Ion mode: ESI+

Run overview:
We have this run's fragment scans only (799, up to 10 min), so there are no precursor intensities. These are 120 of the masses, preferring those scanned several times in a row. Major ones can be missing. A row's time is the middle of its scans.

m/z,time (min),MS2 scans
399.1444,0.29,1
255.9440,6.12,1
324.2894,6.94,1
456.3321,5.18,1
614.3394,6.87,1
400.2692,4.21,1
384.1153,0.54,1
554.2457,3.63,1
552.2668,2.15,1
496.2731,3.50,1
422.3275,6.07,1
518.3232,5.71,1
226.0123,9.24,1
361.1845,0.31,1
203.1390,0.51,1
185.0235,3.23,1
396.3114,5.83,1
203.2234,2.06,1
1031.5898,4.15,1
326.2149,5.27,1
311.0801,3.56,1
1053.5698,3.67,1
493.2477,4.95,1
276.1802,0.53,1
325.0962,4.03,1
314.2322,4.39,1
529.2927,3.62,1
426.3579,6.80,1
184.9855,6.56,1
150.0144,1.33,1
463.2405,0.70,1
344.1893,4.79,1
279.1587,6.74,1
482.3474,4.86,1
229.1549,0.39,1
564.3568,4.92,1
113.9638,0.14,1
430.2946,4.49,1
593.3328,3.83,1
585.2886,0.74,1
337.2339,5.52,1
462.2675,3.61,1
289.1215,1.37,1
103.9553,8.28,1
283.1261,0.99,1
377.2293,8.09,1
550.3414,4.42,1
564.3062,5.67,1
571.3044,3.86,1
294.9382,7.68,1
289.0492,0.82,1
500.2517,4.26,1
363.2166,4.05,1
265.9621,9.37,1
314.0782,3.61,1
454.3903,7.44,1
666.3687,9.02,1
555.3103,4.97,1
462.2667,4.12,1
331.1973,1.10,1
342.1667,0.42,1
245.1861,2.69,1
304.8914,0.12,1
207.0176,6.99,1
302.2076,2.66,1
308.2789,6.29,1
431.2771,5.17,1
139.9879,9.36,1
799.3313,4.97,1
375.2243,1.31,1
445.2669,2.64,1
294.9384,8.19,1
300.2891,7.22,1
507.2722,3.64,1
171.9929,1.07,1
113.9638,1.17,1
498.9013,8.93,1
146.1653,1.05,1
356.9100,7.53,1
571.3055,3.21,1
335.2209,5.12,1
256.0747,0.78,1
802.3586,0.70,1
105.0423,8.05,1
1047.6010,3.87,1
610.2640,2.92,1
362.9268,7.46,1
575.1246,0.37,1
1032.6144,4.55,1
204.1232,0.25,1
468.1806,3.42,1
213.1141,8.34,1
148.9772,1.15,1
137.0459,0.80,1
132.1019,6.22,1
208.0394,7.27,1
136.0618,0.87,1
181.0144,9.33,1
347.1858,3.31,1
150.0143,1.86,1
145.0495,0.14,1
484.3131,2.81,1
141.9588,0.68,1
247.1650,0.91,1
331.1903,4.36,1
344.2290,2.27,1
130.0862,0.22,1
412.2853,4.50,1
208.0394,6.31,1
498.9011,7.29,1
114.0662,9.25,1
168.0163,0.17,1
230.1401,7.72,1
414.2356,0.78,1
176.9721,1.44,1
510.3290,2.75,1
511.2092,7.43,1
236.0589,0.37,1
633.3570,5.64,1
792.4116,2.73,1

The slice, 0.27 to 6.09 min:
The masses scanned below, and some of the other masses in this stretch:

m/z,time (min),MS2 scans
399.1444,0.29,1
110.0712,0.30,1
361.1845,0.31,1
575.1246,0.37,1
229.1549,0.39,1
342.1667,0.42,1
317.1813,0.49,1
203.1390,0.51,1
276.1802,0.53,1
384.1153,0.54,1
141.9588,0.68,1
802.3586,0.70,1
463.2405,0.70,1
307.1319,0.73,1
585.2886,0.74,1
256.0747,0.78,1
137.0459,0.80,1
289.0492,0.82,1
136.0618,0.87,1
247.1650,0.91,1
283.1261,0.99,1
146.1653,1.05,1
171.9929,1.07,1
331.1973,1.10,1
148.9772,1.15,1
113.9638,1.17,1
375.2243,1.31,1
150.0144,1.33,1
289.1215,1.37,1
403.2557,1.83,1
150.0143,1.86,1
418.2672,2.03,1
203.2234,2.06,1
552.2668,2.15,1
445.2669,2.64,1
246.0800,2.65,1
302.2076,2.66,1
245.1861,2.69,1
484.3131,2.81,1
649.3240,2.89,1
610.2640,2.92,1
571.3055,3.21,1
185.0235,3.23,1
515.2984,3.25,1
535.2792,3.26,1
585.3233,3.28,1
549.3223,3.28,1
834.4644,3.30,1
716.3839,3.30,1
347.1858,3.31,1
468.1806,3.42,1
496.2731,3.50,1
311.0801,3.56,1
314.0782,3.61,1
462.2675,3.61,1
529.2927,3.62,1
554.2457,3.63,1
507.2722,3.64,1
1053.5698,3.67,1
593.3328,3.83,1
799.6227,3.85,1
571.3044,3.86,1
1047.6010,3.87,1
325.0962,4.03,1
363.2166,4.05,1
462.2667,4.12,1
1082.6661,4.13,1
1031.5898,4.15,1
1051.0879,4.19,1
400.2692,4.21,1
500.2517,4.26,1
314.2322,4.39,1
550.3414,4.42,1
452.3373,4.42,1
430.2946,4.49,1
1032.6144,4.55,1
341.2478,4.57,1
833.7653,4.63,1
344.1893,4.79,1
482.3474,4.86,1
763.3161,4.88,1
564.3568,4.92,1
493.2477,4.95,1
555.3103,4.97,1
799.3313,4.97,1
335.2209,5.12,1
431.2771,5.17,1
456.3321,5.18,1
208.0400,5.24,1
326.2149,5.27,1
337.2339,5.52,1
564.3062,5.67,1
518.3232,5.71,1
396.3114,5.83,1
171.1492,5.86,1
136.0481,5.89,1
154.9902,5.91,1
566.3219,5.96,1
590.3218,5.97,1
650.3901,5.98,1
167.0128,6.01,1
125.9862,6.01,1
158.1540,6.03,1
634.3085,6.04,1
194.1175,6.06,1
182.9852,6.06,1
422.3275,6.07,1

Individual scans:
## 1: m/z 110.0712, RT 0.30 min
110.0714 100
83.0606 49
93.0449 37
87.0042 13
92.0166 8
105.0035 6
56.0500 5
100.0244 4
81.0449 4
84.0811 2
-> Ion C5H8N3+, likely [M+H]+ of C5H7N3; structure open. A better scan would help confirm this.
Ranked candidates for C5H7N3 [M+H]+: 2-(1H-imidazol-5-yl)ethenamine, NC=Cc1cnc[nH]1, p=14%; not listed, p=86%
Annotated peaks: 56.0500 = C3H6N+ loss of C2H2N2; 81.0449 = C4H5N2+ loss of CH3N; 83.0606 = C4H7N2+ loss of HCN; 93.0449 = C5H5N2+ loss of NH3; 110.0714 = C5H8N3+ (precursor)

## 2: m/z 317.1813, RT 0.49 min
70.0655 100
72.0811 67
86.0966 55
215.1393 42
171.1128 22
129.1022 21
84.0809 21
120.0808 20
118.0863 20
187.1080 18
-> Ion C13H25N4O5+, likely [M+H]+ of C13H24N4O5; structure open. A better scan would help confirm this.
Ranked candidates for C13H24N4O5 [M+H]+: Gly-Leu-Gln, CC(C)CC(NC(=O)CN)C(=O)NC(CCC(N)=O)C(=O)O, p=14%; Gly-Ile-Gln, CCC(C)C(NC(=O)CN)C(=O)NC(CCC(N)=O)C(=O)O, p=10%; not listed, p=76%
Annotated peaks: 70.0655 = C4H8N+; 72.0811 = C4H10N+; 84.0809 = C5H10N+; 86.0966 = C5H12N+; 118.0863 = C5H12NO2+; 120.0808 = C8H10N+; 129.1022 = C6H13N2O+; 171.1128 = C8H15N2O2+; 187.1080 = C8H15N2O3+; 215.1393 = C10H19N2O3+

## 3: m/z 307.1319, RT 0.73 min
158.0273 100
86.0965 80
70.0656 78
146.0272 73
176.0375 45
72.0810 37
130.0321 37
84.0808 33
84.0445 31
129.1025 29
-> Ranked ion formulas (unconfirmed): C12H23N2O5S+, score 0.53. The first would be C12H22N2O5S as [M+H]+. Assuming C12H23N2O5S+: assigned product ions: 176.0375 C6H10NO3S+, 158.0273 C6H8NO2S+, 146.0272 C5H8NO2S+, 130.0321 C5H8NOS+, 129.1025 C6H13N2O+, 86.0965 C5H12N+, 84.0808 C5H10N+, 84.0445 C4H6NO+, 72.0810 C4H10N+, 70.0656 C4H8N+.

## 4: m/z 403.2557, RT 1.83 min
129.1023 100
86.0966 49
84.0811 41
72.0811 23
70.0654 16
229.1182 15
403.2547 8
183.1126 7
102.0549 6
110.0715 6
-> Ion C18H35N4O6+, likely [M+H]+ of C18H34N4O6; structure open.
Annotated peaks: 70.0654 = C4H8N+; 72.0811 = C4H10N+; 84.0811 = C5H10N+; 86.0966 = C5H12N+; 102.0549 = C4H8NO2+; 110.0715 = C5H8N3+; 129.1023 = C6H13N2O+; 183.1126 = C9H15N2O2+; 229.1182 = C10H17N2O4+; 403.2547 = C18H35N4O6+ (precursor)

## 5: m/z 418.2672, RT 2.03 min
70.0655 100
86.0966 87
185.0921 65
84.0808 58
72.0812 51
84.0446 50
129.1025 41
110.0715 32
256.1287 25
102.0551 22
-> Low-mass fragments fit 129.1025 C6H13N2O+, 110.0715 C5H8N3+, 102.0551 C4H8NO2+, 86.0966 C5H12N+, 84.0808 C5H10N+, 84.0446 C4H6NO+, 72.0812 C4H10N+, 70.0655 C4H8N+.

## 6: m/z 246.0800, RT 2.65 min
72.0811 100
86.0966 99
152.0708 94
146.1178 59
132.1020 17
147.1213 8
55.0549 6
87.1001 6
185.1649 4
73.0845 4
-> Ranked ion formulas (unconfirmed): C10H16NO4S+, score 0.80. The first would be C10H15NO4S as [M+H]+. Assuming C10H16NO4S+: fragment formulas: 152.0708 C8H10NO2+, 146.1178 C7H16NO2+, 132.1020 C6H14NO2+, 86.0966 C5H12N+, 72.0811 C4H10N+, 55.0549 C4H7+.

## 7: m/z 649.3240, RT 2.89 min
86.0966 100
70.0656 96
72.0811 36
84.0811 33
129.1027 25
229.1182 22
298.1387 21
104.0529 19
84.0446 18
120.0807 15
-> Ion C27H49N6O10S+, likely [M+H]+ of C27H48N6O10S; structure open. A better scan would help confirm this.
Annotated peaks: 70.0656 = C4H8N+; 72.0811 = C4H10N+; 84.0446 = C4H6NO+; 84.0811 = C5H10N+; 86.0966 = C5H12N+; 104.0529 = C4H10NS+; 120.0807 = C8H10N+; 129.1027 = C6H13N2O+; 229.1182 = C10H17N2O4+

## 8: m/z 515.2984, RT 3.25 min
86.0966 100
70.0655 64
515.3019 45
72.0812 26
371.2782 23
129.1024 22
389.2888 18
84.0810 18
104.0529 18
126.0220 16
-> Ranked ion formulas (unconfirmed): C25H43N2O9+, score 0.08. Low-mass fragments fit 129.1024 C6H13N2O+, 86.0966 C5H12N+, 84.0810 C5H10N+, 72.0812 C4H10N+, 70.0655 C4H8N+.

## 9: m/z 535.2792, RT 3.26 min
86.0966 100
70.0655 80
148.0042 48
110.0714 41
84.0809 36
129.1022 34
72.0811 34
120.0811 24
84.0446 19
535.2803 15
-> Low-mass fragments fit 129.1022 C6H13N2O+, 120.0811 C8H10N+, 110.0714 C5H8N3+, 86.0966 C5H12N+, 84.0809 C5H10N+, 84.0446 C4H6NO+, 72.0811 C4H10N+, 70.0655 C4H8N+.

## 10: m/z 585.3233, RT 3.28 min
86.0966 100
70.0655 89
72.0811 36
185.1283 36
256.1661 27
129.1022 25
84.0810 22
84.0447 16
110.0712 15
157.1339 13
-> Best ion formula, uncertain: C26H45N6O9+. This spectrum alone may not be enough to confirm it.
Annotated peaks: 70.0655 = C4H8N+; 72.0811 = C4H10N+; 84.0447 = C4H6NO+; 84.0810 = C5H10N+; 86.0966 = C5H12N+; 110.0712 = C5H8N3+; 129.1022 = C6H13N2O+; 157.1339 = C8H17N2O+; 185.1283 = C9H17N2O2+; 256.1661 = C12H22N3O3+

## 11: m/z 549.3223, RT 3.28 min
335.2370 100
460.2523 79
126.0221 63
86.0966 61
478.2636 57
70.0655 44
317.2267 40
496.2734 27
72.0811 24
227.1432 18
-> Low-mass fragments fit 86.0966 C5H12N+, 72.0811 C4H10N+, 70.0655 C4H8N+.

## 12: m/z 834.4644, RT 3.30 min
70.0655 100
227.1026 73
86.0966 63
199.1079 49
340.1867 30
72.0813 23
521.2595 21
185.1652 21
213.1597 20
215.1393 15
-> Best ion formula, uncertain: C40H64N7O12+.
Annotated peaks: 70.0655 = C4H8N+; 72.0813 = C4H10N+; 86.0966 = C5H12N+; 185.1652 = C10H21N2O+; 199.1079 = C9H15N2O3+; 213.1597 = C11H21N2O2+; 215.1393 = C10H19N2O3+; 227.1026 = C10H15N2O4+; 340.1867 = C16H26N3O5+

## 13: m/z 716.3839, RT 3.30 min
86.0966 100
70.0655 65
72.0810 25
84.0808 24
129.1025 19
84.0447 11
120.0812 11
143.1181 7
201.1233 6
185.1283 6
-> Ion C31H54N7O12+, likely [M+H]+ of C31H53N7O12; structure open. A better scan would help confirm this.
Annotated peaks: 70.0655 = C4H8N+; 72.0810 = C4H10N+; 84.0447 = C4H6NO+; 84.0808 = C5H10N+; 86.0966 = C5H12N+; 120.0812 = C8H10N+; 129.1025 = C6H13N2O+; 143.1181 = C7H15N2O+; 185.1283 = C9H17N2O2+; 201.1233 = C9H17N2O3+

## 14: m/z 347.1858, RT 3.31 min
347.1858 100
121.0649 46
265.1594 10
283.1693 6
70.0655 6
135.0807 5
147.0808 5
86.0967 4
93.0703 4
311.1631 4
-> Precursor loses CH2O2 + H2O to 283.1693. Low-mass fragments fit 135.0807 C9H11O+, 121.0649 C8H9O+, 93.0703 C7H9+, 86.0967 C5H12N+, 70.0655 C4H8N+.

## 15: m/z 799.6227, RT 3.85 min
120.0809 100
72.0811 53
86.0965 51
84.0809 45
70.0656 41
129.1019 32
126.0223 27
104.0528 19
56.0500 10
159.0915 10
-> Low-mass fragments fit 159.0915 C10H11N2+, 120.0809 C8H10N+, 86.0965 C5H12N+, 84.0809 C5H10N+, 72.0811 C4H10N+, 70.0656 C4H8N+, 56.0500 C3H6N+.

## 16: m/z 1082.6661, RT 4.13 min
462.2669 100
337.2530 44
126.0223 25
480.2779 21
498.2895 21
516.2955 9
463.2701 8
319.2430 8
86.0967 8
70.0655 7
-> Low-mass fragments fit 86.0967 C5H12N+, 70.0655 C4H8N+.

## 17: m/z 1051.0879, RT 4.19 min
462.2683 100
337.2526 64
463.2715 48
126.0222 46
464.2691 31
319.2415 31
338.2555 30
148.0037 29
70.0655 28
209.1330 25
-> Low-mass fragments fit 70.0655 C4H8N+.

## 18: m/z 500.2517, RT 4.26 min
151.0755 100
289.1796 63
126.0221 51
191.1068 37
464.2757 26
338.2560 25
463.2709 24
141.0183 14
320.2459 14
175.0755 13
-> Ion C24H38NO10+, likely [M+NH4]+ of C24H34O10; structure open.
Annotated peaks: 141.0183 = C6H5O4+; 151.0755 = C9H11O2+; 175.0755 = C11H11O2+; 191.1068 = C12H15O2+; 289.1796 = C18H25O3+

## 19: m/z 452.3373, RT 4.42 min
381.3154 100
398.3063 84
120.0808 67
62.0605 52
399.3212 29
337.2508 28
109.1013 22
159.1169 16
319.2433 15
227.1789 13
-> Ion C26H46NO5+, likely [M+H]+ of C26H45NO5; structure open. A better scan would help confirm this.
Annotated peaks: 62.0605 = C2H8NO+; 109.1013 = C8H13+; 120.0808 = C8H10N+; 159.1169 = C12H15+; 227.1789 = C17H23+; 319.2433 = C24H31+; 398.3063 = C26H40NO2+ loss of 3 H2O

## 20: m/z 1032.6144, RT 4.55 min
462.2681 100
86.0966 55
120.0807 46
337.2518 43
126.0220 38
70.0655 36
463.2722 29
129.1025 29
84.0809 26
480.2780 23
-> Low-mass fragments fit 129.1025 C6H13N2O+, 120.0807 C8H10N+, 86.0966 C5H12N+, 84.0809 C5H10N+, 70.0655 C4H8N+.

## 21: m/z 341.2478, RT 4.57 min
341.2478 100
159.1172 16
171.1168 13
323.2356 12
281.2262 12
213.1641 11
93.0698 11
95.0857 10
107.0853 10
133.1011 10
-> Ion C23H33O2+, likely [M+H-2H2O]+ of C23H36O4; structure open.
Ranked candidates for C23H36O4 [M+H-2H2O]+: CC(CC(=O)O)C1CCC2C3C=CC4CC(O)CCC4(C)C3CC(O)C12C, p=8%; CC(CC(=O)O)C1C=CC2C3C(O)CC4CC(O)CCC4(C)C3CCC12C (in silico), p=3%; not listed, p=89%
Annotated peaks: 93.0698 = C7H9+; 95.0857 = C7H11+; 107.0853 = C8H11+; 133.1011 = C10H13+; 159.1172 = C12H15+; 171.1168 = C13H15+; 213.1641 = C16H21+; 281.2262 = C21H29+ loss of C2H4O2; 341.2478 = C23H33O2+ (precursor)

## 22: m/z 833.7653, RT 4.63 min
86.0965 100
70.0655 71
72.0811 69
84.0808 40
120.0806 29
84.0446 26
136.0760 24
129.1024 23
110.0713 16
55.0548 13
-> Low-mass fragments fit 136.0760 C8H10NO+, 129.1024 C6H13N2O+, 120.0806 C8H10N+, 110.0713 C5H8N3+, 86.0965 C5H12N+, 84.0808 C5H10N+, 84.0446 C4H6NO+, 72.0811 C4H10N+, 70.0655 C4H8N+, 55.0548 C4H7+.

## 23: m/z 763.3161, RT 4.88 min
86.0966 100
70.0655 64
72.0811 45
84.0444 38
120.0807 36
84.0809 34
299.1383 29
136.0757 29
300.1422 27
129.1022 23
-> Low-mass fragments fit 136.0757 C8H10NO+, 129.1022 C6H13N2O+, 120.0807 C8H10N+, 86.0966 C5H12N+, 84.0809 C5H10N+, 84.0444 C4H6NO+, 72.0811 C4H10N+, 70.0655 C4H8N+.

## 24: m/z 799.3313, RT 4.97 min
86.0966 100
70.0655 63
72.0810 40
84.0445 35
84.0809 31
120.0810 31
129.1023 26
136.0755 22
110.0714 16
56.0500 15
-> Low-mass fragments fit 136.0755 C8H10NO+, 129.1023 C6H13N2O+, 120.0810 C8H10N+, 110.0714 C5H8N3+, 86.0966 C5H12N+, 84.0809 C5H10N+, 84.0445 C4H6NO+, 72.0810 C4H10N+, 70.0655 C4H8N+, 56.0500 C3H6N+.

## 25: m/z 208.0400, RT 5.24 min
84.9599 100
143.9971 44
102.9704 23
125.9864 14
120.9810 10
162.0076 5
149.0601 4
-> Probably not a sample metabolite as such: calcium adduct ion, CaC7H10N3O2+.

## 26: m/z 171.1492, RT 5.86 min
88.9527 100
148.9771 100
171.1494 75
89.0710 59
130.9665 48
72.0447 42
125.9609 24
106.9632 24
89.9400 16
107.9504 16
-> Composition C9H19N2O+; not identified further. A better scan would help confirm this. Much of the strong signal is not assigned to this ion.

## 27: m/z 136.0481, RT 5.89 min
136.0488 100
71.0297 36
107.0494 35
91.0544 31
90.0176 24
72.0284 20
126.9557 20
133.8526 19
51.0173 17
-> Composition C4H7N3NaO+; not identified further. Another ion of the same compound would help confirm this.

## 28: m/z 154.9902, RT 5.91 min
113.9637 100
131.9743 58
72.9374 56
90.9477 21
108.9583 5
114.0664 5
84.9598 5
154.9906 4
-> Reads as inorganic or metal-containing ion.

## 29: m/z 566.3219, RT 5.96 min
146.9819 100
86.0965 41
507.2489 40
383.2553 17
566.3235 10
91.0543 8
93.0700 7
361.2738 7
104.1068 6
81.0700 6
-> Ion C28H50NNaO7P+, likely [M+Na]+ of C28H50NO7P; structure open.
Annotated peaks: 81.0700 = C6H9+; 86.0965 = C5H12N+; 91.0543 = C7H7+; 93.0700 = C7H9+; 104.1068 = C5H14NO+; 146.9819 = C2H5NaO4P+; 361.2738 = C23H37O3+; 507.2489 = C25H41NaO7P+ loss of C3H9N; 566.3235 = C28H50NNaO7P+ (precursor)

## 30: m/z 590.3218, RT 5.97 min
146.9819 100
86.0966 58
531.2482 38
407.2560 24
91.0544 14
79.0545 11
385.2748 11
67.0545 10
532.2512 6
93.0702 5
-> A weak lead: LPC 22:6, C30H50NO7P, [M+Na]+.
Annotated peaks: 67.0545 = C5H7+; 79.0545 = C6H7+; 86.0966 = C5H12N+; 91.0544 = C7H7+; 93.0702 = C7H9+; 146.9819 = C2H5NaO4P+; 385.2748 = C25H37O3+; 531.2482 = C27H41NaO7P+ loss of C3H9N

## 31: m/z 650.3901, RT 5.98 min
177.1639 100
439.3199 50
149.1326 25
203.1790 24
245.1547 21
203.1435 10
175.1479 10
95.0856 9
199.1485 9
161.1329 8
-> Ion C35H56NO10+, likely [M+NH4]+ of C35H52O10; structure open.
Annotated peaks: 95.0856 = C7H11+; 149.1326 = C11H17+; 161.1329 = C12H17+; 175.1479 = C13H19+; 177.1639 = C13H21+; 199.1485 = C15H19+; 203.1435 = C14H19O+; 203.1790 = C15H23+; 245.1547 = C16H21O2+; 439.3199 = C29H43O3+

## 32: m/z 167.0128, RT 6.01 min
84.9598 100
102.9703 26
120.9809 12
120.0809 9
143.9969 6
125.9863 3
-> Probably not a sample metabolite as such: calcium adduct ion, CaC5H7N2O2+.

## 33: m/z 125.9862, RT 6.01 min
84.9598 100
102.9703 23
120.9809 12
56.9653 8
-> Probably not a sample metabolite as such: calcium adduct ion, CaC3H4NO2+.

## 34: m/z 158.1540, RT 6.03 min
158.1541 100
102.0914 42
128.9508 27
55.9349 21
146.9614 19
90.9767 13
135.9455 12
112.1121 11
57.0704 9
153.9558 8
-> Ion C9H20NO+, likely [M+H]+ of C9H19NO; structure open.

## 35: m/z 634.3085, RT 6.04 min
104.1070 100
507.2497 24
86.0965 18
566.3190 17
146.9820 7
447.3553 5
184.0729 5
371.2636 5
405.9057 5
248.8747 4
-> Ranked ion formulas (unconfirmed): C25H55ClNNaO11P+, score 0.62. Assuming C25H55ClNNaO11P+: peaks explained: 507.2497 C21H45ClO9P+, 104.1070 C5H14NO+, 86.0965 C5H12N+.

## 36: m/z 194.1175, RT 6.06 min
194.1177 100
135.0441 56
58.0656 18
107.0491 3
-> [M]+ of C11H16NO2; best candidate, uncertain: (4-carboxyphenyl)methyl-trimethylazanium, C[N+](C)(C)Cc1ccc(C(=O)O)cc1.
Ranked candidates for C11H16NO2 [M]+: (4-carboxyphenyl)methyl-trimethylazanium, C[N+](C)(C)Cc1ccc(C(=O)O)cc1, p=58%; (3-carboxyphenyl)methyl-trimethylazanium, C[N+](C)(C)Cc1cccc(C(=O)O)c1, p=6%; not listed, p=36%
Annotated peaks: 58.0656 = C3H8N+; 107.0491 = C7H7O+ loss of C4H9NO; 135.0441 = C8H7O2+ loss of C3H9N; 194.1177 = C11H16NO2+ (precursor)

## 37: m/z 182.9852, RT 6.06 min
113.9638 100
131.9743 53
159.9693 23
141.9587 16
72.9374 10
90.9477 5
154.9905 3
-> Reads as inorganic or metal-containing ion.

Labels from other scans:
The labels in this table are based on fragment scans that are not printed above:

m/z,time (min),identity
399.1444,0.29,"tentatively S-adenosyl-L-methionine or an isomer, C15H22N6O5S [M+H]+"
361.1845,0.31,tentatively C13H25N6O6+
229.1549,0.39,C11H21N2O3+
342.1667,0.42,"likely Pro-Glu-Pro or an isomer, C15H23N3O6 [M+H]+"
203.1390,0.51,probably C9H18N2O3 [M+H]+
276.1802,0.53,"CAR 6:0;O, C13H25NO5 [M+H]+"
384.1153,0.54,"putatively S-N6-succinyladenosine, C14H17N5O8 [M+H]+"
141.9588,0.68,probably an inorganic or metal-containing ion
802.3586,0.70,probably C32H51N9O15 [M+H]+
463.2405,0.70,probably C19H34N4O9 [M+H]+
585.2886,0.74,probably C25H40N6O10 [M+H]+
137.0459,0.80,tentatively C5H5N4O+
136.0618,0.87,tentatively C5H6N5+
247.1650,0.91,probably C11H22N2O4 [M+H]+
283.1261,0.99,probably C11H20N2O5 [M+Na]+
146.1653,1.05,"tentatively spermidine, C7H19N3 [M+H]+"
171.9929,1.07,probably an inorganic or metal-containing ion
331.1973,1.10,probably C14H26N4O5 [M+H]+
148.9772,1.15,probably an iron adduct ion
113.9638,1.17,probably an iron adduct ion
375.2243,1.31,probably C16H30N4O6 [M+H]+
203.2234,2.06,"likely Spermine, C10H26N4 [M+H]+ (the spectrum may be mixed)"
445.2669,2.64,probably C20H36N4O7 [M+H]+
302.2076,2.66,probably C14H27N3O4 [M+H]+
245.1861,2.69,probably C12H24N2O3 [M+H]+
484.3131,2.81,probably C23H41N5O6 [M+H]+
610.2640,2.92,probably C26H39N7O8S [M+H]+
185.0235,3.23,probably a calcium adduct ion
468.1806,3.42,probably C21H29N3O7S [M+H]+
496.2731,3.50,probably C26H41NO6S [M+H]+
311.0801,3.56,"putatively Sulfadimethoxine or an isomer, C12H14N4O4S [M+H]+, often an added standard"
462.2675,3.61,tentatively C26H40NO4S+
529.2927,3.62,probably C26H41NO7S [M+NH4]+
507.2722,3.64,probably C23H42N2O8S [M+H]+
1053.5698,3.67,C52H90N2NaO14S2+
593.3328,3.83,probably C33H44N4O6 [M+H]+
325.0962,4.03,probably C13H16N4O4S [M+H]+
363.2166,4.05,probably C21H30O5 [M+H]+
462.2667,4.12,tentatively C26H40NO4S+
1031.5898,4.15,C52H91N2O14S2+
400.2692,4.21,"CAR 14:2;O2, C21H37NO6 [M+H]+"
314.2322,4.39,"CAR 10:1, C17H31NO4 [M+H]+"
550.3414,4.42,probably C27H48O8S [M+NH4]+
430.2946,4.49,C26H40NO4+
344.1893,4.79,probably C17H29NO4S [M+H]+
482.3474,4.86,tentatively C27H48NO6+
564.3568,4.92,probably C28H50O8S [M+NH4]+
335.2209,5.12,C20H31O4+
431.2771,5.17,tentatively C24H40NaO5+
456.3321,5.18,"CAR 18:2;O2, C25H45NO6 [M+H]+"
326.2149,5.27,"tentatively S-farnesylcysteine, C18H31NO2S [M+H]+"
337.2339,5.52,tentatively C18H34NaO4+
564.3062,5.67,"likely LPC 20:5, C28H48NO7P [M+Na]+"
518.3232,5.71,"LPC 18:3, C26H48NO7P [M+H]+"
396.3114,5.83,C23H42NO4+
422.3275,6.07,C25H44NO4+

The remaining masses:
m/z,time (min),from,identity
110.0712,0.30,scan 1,probably C5H7N3 [M+H]+
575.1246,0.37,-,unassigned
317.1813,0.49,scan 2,probably C13H24N4O5 [M+H]+
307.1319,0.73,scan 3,unassigned
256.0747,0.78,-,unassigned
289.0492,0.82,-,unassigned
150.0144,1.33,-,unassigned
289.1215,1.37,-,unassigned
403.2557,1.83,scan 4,probably C18H34N4O6 [M+H]+
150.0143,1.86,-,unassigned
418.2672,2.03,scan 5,unassigned
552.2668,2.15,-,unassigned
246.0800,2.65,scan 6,unassigned
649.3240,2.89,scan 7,probably C27H48N6O10S [M+H]+
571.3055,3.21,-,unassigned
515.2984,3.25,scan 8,unassigned
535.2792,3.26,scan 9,unassigned
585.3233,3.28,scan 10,tentatively C26H45N6O9+
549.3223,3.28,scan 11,unassigned
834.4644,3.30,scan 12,tentatively C40H64N7O12+
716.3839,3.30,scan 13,probably C31H53N7O12 [M+H]+
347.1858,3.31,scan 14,unassigned
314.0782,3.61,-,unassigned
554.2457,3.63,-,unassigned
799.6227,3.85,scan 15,unassigned
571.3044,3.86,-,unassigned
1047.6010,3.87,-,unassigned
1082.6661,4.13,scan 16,unassigned
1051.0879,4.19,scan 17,unassigned
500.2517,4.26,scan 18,probably C24H34O10 [M+NH4]+
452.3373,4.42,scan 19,probably C26H45NO5 [M+H]+
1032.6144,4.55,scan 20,unassigned
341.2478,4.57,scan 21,probably C23H36O4 [M+H-2H2O]+
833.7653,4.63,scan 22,unassigned
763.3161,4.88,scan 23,unassigned
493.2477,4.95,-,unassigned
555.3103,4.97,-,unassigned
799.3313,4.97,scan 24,unassigned
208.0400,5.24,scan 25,probably a calcium adduct ion
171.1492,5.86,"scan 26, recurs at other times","probably C9H19N2O+ (the spectrum may be mixed) (perhaps background, or a peak's tail)"
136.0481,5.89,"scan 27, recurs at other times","probably C4H7N3NaO+ (perhaps background, or a peak's tail)"
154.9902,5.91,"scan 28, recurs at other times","probably an inorganic or metal-containing ion (perhaps background, or a peak's tail)"
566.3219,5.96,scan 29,probably C28H50NO7P [M+Na]+
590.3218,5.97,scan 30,"tentatively LPC 22:6, C30H50NO7P [M+Na]+"
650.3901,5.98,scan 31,probably C35H52O10 [M+NH4]+
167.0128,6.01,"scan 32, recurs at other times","probably a calcium adduct ion (perhaps background, or a peak's tail)"
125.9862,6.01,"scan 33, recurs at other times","probably a calcium adduct ion (perhaps background, or a peak's tail)"
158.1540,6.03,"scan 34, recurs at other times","probably C9H19NO [M+H]+ (perhaps background, or a peak's tail)"
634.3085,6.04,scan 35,unassigned
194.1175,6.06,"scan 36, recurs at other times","tentatively (4-carboxyphenyl)methyl-trimethylazanium, C11H16NO2 [M]+, usually a lab contaminant (perhaps background, or a peak's tail)"
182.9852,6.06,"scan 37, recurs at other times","probably an inorganic or metal-containing ion (perhaps background, or a peak's tail)"